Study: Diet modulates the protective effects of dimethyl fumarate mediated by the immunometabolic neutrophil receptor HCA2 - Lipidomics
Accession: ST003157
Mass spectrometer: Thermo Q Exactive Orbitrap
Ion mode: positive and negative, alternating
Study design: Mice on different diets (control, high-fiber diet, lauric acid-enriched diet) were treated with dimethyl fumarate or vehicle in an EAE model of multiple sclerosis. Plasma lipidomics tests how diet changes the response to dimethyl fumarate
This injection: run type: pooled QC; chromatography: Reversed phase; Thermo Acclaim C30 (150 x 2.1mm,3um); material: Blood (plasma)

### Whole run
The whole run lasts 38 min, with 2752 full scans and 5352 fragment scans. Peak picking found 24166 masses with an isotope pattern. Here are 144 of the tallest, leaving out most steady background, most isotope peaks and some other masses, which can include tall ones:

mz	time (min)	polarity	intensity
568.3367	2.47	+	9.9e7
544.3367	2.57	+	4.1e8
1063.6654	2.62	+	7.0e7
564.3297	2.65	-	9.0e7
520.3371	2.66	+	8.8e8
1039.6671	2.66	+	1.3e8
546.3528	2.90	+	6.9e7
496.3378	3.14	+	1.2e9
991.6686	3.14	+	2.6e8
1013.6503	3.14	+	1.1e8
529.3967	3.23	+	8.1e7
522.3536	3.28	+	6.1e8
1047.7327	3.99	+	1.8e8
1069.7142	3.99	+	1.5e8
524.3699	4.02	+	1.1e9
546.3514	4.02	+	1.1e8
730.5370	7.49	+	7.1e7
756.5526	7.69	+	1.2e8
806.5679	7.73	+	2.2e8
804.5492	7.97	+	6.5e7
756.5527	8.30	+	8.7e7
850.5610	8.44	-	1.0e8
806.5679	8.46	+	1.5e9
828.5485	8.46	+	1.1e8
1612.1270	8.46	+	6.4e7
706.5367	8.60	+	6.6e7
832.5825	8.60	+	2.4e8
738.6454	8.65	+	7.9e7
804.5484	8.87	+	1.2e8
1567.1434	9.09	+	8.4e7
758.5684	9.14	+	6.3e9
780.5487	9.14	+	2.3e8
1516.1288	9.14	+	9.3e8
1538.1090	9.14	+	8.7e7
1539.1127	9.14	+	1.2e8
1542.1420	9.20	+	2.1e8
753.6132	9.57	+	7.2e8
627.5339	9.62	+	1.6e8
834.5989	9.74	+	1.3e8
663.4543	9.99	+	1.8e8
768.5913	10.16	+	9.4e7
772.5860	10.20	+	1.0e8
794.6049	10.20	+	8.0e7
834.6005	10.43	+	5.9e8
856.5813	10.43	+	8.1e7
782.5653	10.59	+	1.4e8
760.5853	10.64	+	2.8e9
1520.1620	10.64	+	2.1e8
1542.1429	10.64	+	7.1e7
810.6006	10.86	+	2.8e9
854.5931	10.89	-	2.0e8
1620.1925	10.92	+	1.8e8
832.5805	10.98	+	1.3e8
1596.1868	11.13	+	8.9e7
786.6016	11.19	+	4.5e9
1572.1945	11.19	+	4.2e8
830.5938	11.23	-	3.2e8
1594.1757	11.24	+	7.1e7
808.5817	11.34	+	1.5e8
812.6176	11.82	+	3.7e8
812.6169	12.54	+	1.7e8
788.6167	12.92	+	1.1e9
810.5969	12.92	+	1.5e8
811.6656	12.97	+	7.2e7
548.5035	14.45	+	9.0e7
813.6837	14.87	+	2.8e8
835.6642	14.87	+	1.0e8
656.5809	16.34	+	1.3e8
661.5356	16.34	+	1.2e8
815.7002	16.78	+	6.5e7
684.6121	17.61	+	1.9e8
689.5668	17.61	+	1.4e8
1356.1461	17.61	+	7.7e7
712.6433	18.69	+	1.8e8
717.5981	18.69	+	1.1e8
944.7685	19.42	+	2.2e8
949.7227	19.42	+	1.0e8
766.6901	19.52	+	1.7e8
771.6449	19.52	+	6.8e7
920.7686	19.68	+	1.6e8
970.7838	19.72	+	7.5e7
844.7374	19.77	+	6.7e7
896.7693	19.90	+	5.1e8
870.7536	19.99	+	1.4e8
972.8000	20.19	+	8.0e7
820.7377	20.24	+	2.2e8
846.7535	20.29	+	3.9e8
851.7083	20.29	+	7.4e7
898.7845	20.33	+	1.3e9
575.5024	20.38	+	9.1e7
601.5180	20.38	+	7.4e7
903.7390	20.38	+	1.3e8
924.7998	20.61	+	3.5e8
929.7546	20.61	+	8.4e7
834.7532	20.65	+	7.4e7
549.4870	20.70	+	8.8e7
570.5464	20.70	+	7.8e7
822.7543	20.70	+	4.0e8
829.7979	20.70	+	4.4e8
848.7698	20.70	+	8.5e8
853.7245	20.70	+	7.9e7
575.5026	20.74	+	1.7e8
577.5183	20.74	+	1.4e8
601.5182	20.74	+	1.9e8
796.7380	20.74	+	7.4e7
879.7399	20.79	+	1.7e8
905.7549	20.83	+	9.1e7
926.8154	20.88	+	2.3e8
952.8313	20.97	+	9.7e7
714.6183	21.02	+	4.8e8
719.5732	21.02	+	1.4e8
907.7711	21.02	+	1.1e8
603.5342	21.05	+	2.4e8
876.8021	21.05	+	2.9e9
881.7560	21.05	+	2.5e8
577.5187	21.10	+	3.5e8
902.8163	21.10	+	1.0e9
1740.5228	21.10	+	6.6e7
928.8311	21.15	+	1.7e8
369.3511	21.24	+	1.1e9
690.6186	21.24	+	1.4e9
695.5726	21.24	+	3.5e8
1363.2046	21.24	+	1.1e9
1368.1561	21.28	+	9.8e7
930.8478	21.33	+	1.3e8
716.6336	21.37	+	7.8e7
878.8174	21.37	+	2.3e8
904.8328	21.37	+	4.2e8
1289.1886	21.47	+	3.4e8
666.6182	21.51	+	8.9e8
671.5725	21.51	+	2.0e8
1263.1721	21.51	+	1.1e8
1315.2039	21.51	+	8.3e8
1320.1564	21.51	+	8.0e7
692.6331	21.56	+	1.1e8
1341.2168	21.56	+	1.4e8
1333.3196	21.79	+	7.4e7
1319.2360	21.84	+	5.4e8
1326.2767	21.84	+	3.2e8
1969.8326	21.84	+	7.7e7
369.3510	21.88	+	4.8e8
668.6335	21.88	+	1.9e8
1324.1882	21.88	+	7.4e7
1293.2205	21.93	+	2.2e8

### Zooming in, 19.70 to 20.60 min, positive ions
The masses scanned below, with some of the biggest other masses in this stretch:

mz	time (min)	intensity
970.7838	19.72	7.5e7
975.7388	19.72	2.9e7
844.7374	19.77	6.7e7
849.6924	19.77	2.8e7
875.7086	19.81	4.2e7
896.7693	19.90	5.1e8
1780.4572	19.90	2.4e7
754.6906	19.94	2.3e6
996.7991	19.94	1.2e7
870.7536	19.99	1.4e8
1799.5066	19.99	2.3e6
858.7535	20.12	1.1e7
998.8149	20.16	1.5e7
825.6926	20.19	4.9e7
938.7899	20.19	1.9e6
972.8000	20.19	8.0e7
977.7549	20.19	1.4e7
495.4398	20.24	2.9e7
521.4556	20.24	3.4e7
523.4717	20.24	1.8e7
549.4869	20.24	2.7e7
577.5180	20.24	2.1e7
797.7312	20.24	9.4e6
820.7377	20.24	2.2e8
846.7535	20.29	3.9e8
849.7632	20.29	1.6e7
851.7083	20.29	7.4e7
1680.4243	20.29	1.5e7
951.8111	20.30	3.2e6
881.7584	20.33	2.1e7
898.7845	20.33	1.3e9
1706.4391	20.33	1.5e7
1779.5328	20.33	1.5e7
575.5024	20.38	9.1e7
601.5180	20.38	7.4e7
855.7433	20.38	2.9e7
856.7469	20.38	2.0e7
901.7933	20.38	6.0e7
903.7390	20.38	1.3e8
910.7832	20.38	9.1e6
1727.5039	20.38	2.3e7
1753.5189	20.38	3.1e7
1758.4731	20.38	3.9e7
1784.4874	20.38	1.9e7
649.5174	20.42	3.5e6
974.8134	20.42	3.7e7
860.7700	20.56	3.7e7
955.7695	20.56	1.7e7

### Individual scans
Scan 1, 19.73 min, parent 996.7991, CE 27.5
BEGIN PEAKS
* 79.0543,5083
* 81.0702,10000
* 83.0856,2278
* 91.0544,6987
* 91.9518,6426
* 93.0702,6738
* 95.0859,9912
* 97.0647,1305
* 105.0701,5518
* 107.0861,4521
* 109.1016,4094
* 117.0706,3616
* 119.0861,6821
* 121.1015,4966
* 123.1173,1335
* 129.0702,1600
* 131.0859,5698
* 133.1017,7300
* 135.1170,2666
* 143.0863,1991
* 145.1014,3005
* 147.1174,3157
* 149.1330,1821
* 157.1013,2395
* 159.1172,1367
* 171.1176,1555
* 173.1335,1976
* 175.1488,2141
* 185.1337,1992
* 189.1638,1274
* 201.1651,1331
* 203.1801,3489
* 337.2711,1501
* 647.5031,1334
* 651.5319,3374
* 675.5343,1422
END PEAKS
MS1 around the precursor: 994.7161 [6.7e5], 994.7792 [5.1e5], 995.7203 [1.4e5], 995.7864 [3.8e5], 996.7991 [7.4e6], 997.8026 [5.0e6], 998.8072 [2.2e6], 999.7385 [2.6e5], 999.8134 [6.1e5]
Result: Ion formula probably C65H106NO6+.
Peak assignments:
79.0543 C6H7+
81.0702 C6H9+
83.0856 C6H11+
91.0544 C7H7+
93.0702 C7H9+
95.0859 C7H11+
97.0647 C6H9O+
105.0701 C8H9+
107.0861 C8H11+
109.1016 C8H13+
117.0706 C9H9+
119.0861 C9H11+
121.1015 C9H13+
123.1173 C9H15+
129.0702 C10H9+
131.0859 C10H11+
133.1017 C10H13+
135.1170 C10H15+
143.0863 C11H11+
145.1014 C11H13+
147.1174 C11H15+
149.1330 C11H17+
157.1013 C12H13+
159.1172 C12H15+
171.1176 C13H15+
173.1335 C13H17+
175.1488 C13H19+
185.1337 C14H17+
189.1638 C14H21+
201.1651 C15H21+
203.1801 C15H23+
647.5031 C43H67O4+
651.5319 C43H71O4+
675.5343 C45H71O4+

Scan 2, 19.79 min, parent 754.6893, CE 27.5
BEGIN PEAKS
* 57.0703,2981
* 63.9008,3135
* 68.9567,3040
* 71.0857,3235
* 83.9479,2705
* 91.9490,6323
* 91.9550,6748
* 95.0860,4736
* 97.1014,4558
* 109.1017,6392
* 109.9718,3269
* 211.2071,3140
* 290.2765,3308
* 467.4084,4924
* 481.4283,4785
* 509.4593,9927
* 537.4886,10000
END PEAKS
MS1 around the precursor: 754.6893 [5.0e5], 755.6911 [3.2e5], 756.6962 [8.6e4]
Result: triacylglycerol; TG 43:0; C46H88O6; [M+NH4]+.
Peak assignments:
57.0703 C4H9+
71.0857 C5H11+
95.0860 C7H11+
97.1014 C7H13+
109.1017 C8H13+
211.2071 C14H27O+
467.4084 C29H55O4+
481.4283 C30H57O4+
509.4593 C32H61O4+
537.4886 C34H65O4+

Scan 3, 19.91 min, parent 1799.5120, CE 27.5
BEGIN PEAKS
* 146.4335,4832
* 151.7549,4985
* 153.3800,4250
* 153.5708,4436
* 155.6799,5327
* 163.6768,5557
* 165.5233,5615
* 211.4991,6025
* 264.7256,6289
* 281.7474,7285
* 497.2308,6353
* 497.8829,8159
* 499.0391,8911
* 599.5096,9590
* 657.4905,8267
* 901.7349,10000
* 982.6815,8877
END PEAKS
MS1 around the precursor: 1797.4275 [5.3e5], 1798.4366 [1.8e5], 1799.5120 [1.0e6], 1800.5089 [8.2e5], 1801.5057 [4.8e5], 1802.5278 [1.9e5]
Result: Ion formula probably C116H200NO12+. Another ion of the same compound would help confirm this. Some main peaks are unassigned, so the spectrum may be mixed.

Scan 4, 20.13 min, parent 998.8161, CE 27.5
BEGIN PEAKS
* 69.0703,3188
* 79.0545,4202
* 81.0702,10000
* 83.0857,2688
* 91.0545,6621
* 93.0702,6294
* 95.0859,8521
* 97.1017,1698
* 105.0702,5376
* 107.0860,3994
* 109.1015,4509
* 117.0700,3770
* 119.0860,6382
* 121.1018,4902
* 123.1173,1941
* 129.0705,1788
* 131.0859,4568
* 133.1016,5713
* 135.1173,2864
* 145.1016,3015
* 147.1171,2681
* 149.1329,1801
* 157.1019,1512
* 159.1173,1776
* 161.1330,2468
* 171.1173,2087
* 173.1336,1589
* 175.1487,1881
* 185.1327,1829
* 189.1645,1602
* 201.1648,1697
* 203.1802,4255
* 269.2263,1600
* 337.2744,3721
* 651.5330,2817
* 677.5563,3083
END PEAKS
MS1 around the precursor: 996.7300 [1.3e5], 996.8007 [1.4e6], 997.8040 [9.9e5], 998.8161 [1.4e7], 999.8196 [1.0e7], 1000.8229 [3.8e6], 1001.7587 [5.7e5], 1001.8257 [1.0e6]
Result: Ion formula probably C65H106NO6+.

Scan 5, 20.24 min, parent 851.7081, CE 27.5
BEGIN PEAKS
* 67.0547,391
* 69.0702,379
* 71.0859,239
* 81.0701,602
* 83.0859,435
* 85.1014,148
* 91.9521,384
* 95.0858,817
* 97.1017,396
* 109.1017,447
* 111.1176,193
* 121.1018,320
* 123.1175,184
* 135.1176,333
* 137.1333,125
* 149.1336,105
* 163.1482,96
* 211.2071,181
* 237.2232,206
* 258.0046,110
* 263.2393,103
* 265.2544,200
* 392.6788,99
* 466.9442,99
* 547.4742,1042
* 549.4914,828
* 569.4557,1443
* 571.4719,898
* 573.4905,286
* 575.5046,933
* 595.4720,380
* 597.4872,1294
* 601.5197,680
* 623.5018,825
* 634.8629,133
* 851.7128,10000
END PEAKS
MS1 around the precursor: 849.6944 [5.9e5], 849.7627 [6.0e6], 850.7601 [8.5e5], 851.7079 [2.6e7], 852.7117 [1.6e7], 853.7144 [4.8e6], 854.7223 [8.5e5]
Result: C53H96NaO6+; most likely C53H96O6 as [M+Na]+. No structure assigned. Estimated probability 0.93. Class: Glycerolipids.
Peak assignments:
67.0547 C5H7+
69.0702 C5H9+
71.0859 C5H11+
81.0701 C6H9+
83.0859 C6H11+
85.1014 C6H13+
95.0858 C7H11+
97.1017 C7H13+
109.1017 C8H13+
111.1176 C8H15+
121.1018 C9H13+
123.1175 C9H15+
135.1176 C10H15+
137.1333 C10H17+
149.1336 C11H17+
163.1482 C12H19+
211.2071 C14H27O+
237.2232 C16H29O+
263.2393 C18H31O+
265.2544 C18H33O+
595.4720 C37H64NaO4+
623.5018 C39H68NaO4+
851.7128 precursor

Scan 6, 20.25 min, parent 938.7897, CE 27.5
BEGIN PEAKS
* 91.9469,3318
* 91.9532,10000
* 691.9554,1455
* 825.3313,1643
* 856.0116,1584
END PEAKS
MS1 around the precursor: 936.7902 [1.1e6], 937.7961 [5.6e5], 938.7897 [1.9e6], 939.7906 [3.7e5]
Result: Ion formula probably C60H106NO6+. What was isolated is the M+2 isotope of that ion.

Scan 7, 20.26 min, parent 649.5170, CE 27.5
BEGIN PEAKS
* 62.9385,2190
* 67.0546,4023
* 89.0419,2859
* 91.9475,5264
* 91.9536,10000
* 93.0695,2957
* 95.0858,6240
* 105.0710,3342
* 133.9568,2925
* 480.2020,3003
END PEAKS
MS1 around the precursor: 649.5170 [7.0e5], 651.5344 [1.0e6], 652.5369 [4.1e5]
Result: Ion formula probably C43H69O4+. Some main peaks are unassigned, so the spectrum may be mixed.

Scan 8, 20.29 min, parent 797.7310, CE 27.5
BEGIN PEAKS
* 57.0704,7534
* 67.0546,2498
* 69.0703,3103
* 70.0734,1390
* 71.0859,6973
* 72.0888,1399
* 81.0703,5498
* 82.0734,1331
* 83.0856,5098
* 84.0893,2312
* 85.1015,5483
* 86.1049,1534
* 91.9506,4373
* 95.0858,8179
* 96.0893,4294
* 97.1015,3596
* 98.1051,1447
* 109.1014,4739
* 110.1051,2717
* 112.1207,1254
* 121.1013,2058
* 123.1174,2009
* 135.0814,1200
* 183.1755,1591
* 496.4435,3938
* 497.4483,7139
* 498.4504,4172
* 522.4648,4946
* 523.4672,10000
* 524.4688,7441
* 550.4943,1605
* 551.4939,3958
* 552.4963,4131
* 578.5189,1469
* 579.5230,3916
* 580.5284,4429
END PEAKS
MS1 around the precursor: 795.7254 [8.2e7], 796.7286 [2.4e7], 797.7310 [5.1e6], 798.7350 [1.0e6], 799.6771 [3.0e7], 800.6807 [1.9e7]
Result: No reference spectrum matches. No formula scored well. Small ions: 123.1174 C9H15+, 121.1013 C9H13+, 109.1014 C8H13+, 97.1015 C7H13+, 95.0858 C7H11+, 85.1015 C6H13+, 83.0856 C6H11+, 81.0703 C6H9+, 71.0859 C5H11+, 69.0703 C5H9+, 67.0546 C5H7+, 57.0704 C4H9+.

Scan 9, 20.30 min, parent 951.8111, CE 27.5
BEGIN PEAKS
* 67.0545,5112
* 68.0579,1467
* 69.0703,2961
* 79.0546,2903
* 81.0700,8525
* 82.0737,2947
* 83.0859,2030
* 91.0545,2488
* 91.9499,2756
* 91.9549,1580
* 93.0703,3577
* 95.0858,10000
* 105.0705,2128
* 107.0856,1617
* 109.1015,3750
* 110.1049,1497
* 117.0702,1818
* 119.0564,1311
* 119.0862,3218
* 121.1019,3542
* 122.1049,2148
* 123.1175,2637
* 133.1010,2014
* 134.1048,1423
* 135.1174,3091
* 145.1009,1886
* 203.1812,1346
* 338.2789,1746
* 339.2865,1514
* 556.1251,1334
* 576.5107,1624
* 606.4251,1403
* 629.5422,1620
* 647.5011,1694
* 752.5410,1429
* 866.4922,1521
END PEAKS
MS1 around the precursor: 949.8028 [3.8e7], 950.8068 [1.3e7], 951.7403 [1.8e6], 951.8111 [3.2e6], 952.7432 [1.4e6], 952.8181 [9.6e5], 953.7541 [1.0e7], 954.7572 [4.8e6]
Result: The ion is C60H107N2O6+. Another ion of the same compound would help confirm this. Estimated probability 0.96.
Peak assignments:
67.0545 C5H7+
69.0703 C5H9+
79.0546 C6H7+
81.0700 C6H9+
83.0859 C6H11+
91.0545 C7H7+
93.0703 C7H9+
95.0858 C7H11+
105.0705 C8H9+
107.0856 C8H11+
109.1015 C8H13+
117.0702 C9H9+
119.0862 C9H11+
121.1019 C9H13+
123.1175 C9H15+
133.1010 C10H13+
135.1174 C10H15+
145.1009 C11H13+
203.1812 C15H23+
647.5011 C38H67N2O6+

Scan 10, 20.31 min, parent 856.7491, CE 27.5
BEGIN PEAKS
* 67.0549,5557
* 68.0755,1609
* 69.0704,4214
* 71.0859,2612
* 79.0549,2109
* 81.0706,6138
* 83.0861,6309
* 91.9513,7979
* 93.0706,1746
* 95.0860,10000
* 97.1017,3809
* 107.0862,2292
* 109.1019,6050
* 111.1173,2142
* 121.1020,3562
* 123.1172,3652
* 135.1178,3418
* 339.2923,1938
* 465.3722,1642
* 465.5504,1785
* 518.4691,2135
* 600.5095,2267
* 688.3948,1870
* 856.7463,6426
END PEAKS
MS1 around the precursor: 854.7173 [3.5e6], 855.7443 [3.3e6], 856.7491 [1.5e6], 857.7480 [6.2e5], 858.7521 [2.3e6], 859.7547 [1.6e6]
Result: Ion formula probably C55H99O6+.

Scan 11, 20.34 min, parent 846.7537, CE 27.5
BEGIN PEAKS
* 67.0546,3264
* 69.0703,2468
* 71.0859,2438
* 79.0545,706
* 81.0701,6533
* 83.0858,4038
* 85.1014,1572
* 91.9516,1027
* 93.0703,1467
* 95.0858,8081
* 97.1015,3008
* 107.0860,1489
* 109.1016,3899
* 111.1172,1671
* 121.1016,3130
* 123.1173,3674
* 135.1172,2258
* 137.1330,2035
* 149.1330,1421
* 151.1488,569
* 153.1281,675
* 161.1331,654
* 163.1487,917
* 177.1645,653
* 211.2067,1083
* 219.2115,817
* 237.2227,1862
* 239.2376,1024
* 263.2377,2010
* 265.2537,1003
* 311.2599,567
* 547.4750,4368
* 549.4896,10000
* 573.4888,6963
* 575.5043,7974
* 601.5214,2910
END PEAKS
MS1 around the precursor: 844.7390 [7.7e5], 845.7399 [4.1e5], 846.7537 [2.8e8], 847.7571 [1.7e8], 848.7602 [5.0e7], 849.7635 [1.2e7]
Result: Appears at about the same time as scan 5, and together they fit one molecule, C53H96O6, as [M+Na]+ there and [M+NH4]+ here. [M+NH4]+ of TG 50:3, C53H96O6 (rule-based lipid annotation).
Peak assignments:
67.0546 C5H7+
69.0703 C5H9+
71.0859 C5H11+
79.0545 C6H7+
81.0701 C6H9+
83.0858 C6H11+
85.1014 C6H13+
93.0703 C7H9+
95.0858 C7H11+
97.1015 C7H13+
107.0860 C8H11+
109.1016 C8H13+
111.1172 C8H15+
121.1016 C9H13+
123.1173 C9H15+
135.1172 C10H15+
137.1330 C10H17+
149.1330 C11H17+
151.1488 C11H19+
153.1281 C10H17O+
161.1331 C12H17+
163.1487 C12H19+
177.1645 C13H21+
211.2067 C14H27O+
219.2115 C16H27+
237.2227 C16H29O+
239.2376 C16H31O+
263.2377 C18H31O+
265.2537 C18H33O+
311.2599 C19H35O3+
547.4750 C35H63O4+
549.4896 C35H65O4+
573.4888 C37H65O4+
575.5043 C37H67O4+
601.5214 C39H69O4+

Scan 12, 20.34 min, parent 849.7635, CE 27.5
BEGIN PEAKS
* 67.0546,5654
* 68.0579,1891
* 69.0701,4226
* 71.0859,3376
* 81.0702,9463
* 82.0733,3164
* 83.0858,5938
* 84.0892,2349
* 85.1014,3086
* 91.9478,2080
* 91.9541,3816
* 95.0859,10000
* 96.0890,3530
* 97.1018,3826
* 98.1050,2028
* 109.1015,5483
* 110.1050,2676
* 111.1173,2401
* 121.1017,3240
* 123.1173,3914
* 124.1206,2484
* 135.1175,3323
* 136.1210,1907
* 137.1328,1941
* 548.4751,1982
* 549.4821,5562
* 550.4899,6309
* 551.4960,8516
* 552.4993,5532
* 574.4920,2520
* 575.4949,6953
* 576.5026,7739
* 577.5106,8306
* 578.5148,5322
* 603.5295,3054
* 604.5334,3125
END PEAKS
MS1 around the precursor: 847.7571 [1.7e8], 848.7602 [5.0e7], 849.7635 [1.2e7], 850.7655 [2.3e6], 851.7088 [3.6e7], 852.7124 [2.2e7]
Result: The ion is C52H101N2O6+. Another ion of the same compound would help confirm this. Estimated probability 0.95.
Peak assignments:
67.0546 C5H7+
69.0701 C5H9+
71.0859 C5H11+
81.0702 C6H9+
83.0858 C6H11+
85.1014 C6H13+
95.0859 C7H11+
97.1018 C7H13+
109.1015 C8H13+
111.1173 C8H15+
121.1017 C9H13+
123.1173 C9H15+
135.1175 C10H15+
137.1328 C10H17+
549.4821 C30H65N2O6+
552.4993 C34H66NO4+
576.5026 C36H66NO4+
578.5148 C36H68NO4+
603.5295 C34H71N2O6+
604.5334 C38H70NO4+

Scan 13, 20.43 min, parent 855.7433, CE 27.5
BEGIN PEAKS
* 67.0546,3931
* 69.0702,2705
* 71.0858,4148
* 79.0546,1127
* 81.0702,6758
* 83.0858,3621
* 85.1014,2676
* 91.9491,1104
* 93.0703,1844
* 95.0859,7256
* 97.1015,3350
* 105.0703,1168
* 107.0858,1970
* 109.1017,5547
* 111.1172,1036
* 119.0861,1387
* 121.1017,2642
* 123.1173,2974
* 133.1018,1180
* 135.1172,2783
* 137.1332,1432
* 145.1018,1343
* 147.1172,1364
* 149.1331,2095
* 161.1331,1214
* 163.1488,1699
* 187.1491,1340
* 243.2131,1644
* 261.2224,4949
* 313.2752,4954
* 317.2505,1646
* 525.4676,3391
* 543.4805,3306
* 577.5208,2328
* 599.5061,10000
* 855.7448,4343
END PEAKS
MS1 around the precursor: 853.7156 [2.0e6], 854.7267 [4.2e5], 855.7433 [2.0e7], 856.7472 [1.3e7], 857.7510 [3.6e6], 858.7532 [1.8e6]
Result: C55H99O6+; most likely C55H98O6 as [M+H]+. No structure assigned. Estimated probability 0.93.
Peak assignments:
67.0546 C5H7+
69.0702 C5H9+
71.0858 C5H11+
79.0546 C6H7+
81.0702 C6H9+
83.0858 C6H11+
85.1014 C6H13+
93.0703 C7H9+
95.0859 C7H11+
97.1015 C7H13+
105.0703 C8H9+
107.0858 C8H11+
109.1017 C8H13+
111.1172 C8H15+
119.0861 C9H11+
121.1017 C9H13+
123.1173 C9H15+
133.1018 C10H13+
135.1172 C10H15+
137.1332 C10H17+
145.1018 C11H13+
147.1172 C11H15+
149.1331 C11H17+
161.1331 C12H17+
163.1488 C12H19+
187.1491 C14H19+
243.2131 C18H27+
261.2224 C18H29O+
313.2752 C19H37O3+
317.2505 C21H33O2+
525.4676 C36H61O2+
543.4805 C36H63O3+
577.5208 C37H69O4+
599.5061 C39H67O4+
855.7448 precursor

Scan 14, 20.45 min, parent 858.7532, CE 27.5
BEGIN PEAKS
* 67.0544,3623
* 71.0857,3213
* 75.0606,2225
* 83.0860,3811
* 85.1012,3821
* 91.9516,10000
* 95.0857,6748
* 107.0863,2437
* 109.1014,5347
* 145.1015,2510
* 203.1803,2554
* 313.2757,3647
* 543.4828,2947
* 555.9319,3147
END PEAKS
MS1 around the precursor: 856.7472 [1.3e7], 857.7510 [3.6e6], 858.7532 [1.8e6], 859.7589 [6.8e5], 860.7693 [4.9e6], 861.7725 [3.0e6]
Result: The ion is C54H100NO6+. A better scan would help confirm this. Estimated probability 0.92.
Peak assignments:
67.0544 C5H7+
71.0857 C5H11+
83.0860 C6H11+
85.1012 C6H13+
95.0857 C7H11+
107.0863 C8H11+
109.1014 C8H13+
145.1015 C11H13+
203.1803 C15H23+
313.2757 C19H37O3+
543.4828 C36H63O3+

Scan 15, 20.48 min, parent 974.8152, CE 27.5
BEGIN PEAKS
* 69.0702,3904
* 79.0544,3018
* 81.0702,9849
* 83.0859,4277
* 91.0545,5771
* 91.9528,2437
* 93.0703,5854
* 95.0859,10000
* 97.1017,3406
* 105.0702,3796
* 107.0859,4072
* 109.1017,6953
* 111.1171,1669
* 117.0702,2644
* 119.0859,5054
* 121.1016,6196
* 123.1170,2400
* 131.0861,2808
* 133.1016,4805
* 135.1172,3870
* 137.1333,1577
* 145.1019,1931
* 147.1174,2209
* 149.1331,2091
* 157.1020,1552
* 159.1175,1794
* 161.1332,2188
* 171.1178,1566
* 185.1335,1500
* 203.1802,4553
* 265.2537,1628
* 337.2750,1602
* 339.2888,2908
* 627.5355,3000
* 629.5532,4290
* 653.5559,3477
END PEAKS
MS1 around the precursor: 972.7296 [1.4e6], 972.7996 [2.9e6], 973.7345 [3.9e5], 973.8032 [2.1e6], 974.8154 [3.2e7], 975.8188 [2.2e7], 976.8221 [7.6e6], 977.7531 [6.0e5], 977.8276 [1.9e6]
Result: The ion is C63H108NO6+. Estimated probability 1.00. Class: Glycerolipids.
Peak assignments:
69.0702 C5H9+
79.0544 C6H7+
81.0702 C6H9+
83.0859 C6H11+
91.0545 C7H7+
93.0703 C7H9+
95.0859 C7H11+
97.1017 C7H13+
105.0702 C8H9+
107.0859 C8H11+
109.1017 C8H13+
111.1171 C8H15+
117.0702 C9H9+
119.0859 C9H11+
121.1016 C9H13+
123.1170 C9H15+
131.0861 C10H11+
133.1016 C10H13+
135.1172 C10H15+
137.1333 C10H17+
145.1019 C11H13+
147.1174 C11H15+
149.1331 C11H17+
157.1020 C12H13+
159.1175 C12H15+
161.1332 C12H17+
171.1178 C13H15+
185.1335 C14H17+
203.1802 C15H23+
265.2537 C18H33O+
337.2750 C21H37O3+
339.2888 C21H39O3+
627.5355 C41H71O4+
629.5532 C41H73O4+

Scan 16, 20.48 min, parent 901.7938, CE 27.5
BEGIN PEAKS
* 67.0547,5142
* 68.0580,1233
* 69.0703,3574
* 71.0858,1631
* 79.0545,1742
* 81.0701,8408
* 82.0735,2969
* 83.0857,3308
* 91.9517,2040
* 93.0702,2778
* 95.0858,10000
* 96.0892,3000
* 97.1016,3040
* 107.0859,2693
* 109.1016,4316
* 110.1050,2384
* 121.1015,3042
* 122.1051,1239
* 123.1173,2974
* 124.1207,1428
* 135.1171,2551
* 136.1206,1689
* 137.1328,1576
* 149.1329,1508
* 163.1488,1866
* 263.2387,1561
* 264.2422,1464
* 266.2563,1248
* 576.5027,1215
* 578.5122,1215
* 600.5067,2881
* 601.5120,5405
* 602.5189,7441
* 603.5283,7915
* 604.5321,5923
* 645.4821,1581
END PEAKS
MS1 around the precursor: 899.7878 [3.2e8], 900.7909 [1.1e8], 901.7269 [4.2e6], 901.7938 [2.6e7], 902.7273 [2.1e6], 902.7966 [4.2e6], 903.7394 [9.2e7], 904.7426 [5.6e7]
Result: The ion is C56H105N2O6+. Another ion of the same compound would help confirm this. Estimated probability 0.98.
Peak assignments:
67.0547 C5H7+
69.0703 C5H9+
71.0858 C5H11+
79.0545 C6H7+
81.0701 C6H9+
83.0857 C6H11+
93.0702 C7H9+
95.0858 C7H11+
97.1016 C7H13+
107.0859 C8H11+
109.1016 C8H13+
121.1015 C9H13+
123.1173 C9H15+
135.1171 C10H15+
137.1328 C10H17+
149.1329 C11H17+
163.1488 C12H19+
263.2387 C18H31O+
576.5027 C36H66NO4+
578.5122 C36H68NO4+
602.5189 C38H68NO4+
603.5283 C34H71N2O6+
604.5321 C38H70NO4+

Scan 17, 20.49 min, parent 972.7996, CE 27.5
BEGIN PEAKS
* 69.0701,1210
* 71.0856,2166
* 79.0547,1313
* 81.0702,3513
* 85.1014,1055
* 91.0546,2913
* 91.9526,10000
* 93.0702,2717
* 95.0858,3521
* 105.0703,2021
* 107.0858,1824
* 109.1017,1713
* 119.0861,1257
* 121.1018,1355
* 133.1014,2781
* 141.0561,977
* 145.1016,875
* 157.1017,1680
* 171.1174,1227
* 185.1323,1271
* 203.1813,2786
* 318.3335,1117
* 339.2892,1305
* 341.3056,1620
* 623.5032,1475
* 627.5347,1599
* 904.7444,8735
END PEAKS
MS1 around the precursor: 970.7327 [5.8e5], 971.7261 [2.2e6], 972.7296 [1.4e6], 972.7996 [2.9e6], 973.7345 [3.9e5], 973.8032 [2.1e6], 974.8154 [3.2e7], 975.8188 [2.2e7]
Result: The ion is C63H106NO6+. Estimated probability 0.98.
Peak assignments:
69.0701 C5H9+
71.0856 C5H11+
79.0547 C6H7+
81.0702 C6H9+
85.1014 C6H13+
91.0546 C7H7+
93.0702 C7H9+
95.0858 C7H11+
105.0703 C8H9+
107.0858 C8H11+
109.1017 C8H13+
119.0861 C9H11+
121.1018 C9H13+
133.1014 C10H13+
141.0561 C7H9O3+
145.1016 C11H13+
157.1017 C12H13+
171.1174 C13H15+
185.1323 C14H17+
203.1813 C15H23+
339.2892 C21H39O3+
341.3056 C21H41O3+
623.5032 C41H67O4+
627.5347 C41H71O4+
904.7444 C58H98NO6+ (loss of C5H8)

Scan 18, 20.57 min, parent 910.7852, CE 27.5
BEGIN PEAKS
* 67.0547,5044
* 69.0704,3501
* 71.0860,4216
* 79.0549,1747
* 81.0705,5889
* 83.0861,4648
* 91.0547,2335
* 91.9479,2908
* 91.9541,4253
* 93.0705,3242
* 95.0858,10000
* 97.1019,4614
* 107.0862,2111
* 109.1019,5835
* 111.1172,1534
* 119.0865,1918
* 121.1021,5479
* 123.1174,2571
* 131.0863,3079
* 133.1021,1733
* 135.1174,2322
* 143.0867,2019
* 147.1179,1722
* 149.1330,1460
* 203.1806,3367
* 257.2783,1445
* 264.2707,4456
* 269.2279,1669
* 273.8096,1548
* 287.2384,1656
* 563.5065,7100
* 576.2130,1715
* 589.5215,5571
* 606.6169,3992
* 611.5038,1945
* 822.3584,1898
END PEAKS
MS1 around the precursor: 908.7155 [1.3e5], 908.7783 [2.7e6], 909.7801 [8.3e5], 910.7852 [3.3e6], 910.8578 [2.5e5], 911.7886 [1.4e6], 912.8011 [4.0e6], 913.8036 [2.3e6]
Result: The ion is C58H104NO6+. Estimated probability 0.97.
Peak assignments:
67.0547 C5H7+
69.0704 C5H9+
71.0860 C5H11+
79.0549 C6H7+
81.0705 C6H9+
83.0861 C6H11+
91.0547 C7H7+
93.0705 C7H9+
95.0858 C7H11+
97.1019 C7H13+
107.0862 C8H11+
109.1019 C8H13+
111.1172 C8H15+
119.0865 C9H11+
121.1021 C9H13+
123.1174 C9H15+
131.0863 C10H11+
133.1021 C10H13+
135.1174 C10H15+
143.0867 C11H11+
147.1179 C11H15+
149.1330 C11H17+
203.1806 C15H23+
264.2707 C18H34N+
269.2279 C20H29+
287.2384 C20H31O+
563.5065 C36H67O4+
589.5215 C38H69O4+
606.6169 C40H80NO2+
611.5038 C40H67O4+

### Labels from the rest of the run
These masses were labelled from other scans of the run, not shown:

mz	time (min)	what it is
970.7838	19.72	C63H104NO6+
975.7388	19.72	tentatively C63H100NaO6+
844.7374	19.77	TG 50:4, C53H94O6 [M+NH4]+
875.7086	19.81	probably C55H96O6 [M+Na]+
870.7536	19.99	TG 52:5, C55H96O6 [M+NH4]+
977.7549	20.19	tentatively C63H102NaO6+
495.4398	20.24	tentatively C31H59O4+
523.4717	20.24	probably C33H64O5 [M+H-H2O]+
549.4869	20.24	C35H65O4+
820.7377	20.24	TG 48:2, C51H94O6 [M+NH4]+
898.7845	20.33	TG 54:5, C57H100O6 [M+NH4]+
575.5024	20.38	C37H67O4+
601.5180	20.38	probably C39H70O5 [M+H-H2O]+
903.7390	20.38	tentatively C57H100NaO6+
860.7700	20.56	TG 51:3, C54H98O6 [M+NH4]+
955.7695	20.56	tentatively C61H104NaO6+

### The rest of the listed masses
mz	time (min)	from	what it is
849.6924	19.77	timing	probably [M+Na]+ of the molecule that gives 844.7374 (TG 50:4)
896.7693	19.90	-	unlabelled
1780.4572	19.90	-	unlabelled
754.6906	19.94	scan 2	TG 43:0, C46H88O6 [M+NH4]+
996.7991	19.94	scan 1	tentatively C65H106NO6+
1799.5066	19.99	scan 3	tentatively C116H200NO12+ (the spectrum may be mixed)
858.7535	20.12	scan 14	probably C54H100NO6+
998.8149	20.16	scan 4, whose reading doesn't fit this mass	unlabelled
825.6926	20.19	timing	probably [M+Na]+ of the molecule that gives 820.7377 (TG 48:2)
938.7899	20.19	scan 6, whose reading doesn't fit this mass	unlabelled
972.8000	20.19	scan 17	C63H106NO6+
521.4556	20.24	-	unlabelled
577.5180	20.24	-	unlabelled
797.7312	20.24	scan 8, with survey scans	probably an isotope peak of 794.7222
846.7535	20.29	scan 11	TG 50:3, C53H96O6 [M+NH4]+
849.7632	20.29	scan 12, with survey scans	probably an isotope peak of 846.7535, and not the ion that its scan alone suggests
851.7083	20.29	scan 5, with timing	probably [M+Na]+ of the molecule that gives 846.7535 (TG 50:3)
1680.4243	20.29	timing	probably [2M+Na]+ of the molecule that gives 846.7535 (TG 50:3)
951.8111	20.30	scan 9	probably C60H107N2O6+
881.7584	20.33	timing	probably [M+H]+ of the molecule that gives 898.7845 (TG 54:5)
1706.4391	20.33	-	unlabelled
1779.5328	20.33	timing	probably [2M+NH4]+ of the molecule that gives 898.7845 (TG 54:5)
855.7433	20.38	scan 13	probably C55H98O6 [M+H]+
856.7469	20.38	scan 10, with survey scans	probably an isotope peak of 855.7433
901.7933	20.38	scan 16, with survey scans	probably an isotope peak of 898.7845, and not the ion that its scan alone suggests
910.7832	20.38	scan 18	C58H104NO6+
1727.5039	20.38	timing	probably [2M+NH4]+ of the molecule that gives 855.7433 (C55H98O6)
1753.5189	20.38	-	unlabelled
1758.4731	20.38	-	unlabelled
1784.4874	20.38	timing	probably [2M+Na]+ of the molecule that gives 903.7390 (tentatively C57H100O6)
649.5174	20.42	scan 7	tentatively C43H69O4+ (the spectrum may be mixed)
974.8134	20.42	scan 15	C63H108NO6+

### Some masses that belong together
- At 19.77 min, 2 masses probably come from one molecule, TG 50:4 (C53H94O6): 844.7374 [M+NH4]+ and 849.6924 [M+Na]+.
- At 20.24 min, 2 masses probably come from one molecule, TG 48:2 (C51H94O6): 820.7377 [M+NH4]+ and 825.6926 [M+Na]+.
- At 20.29 min, 3 masses probably come from one molecule, TG 50:3 (C53H96O6): 846.7535 [M+NH4]+, 851.7083 [M+Na]+ and 1680.4243 [2M+Na]+.
- At 20.33 min, 3 masses probably come from one molecule, TG 54:5 (C57H100O6): 898.7845 [M+NH4]+, 881.7584 [M+H]+ and 1779.5328 [2M+NH4]+.
- At 20.38 min, 2 masses probably come from one molecule, C55H98O6: 855.7433 [M+H]+ and 1727.5039 [2M+NH4]+.
- At 20.38 min, 2 masses probably come from one molecule, C57H100O6: 903.7390 [M+Na]+ and 1784.4874 [2M+Na]+.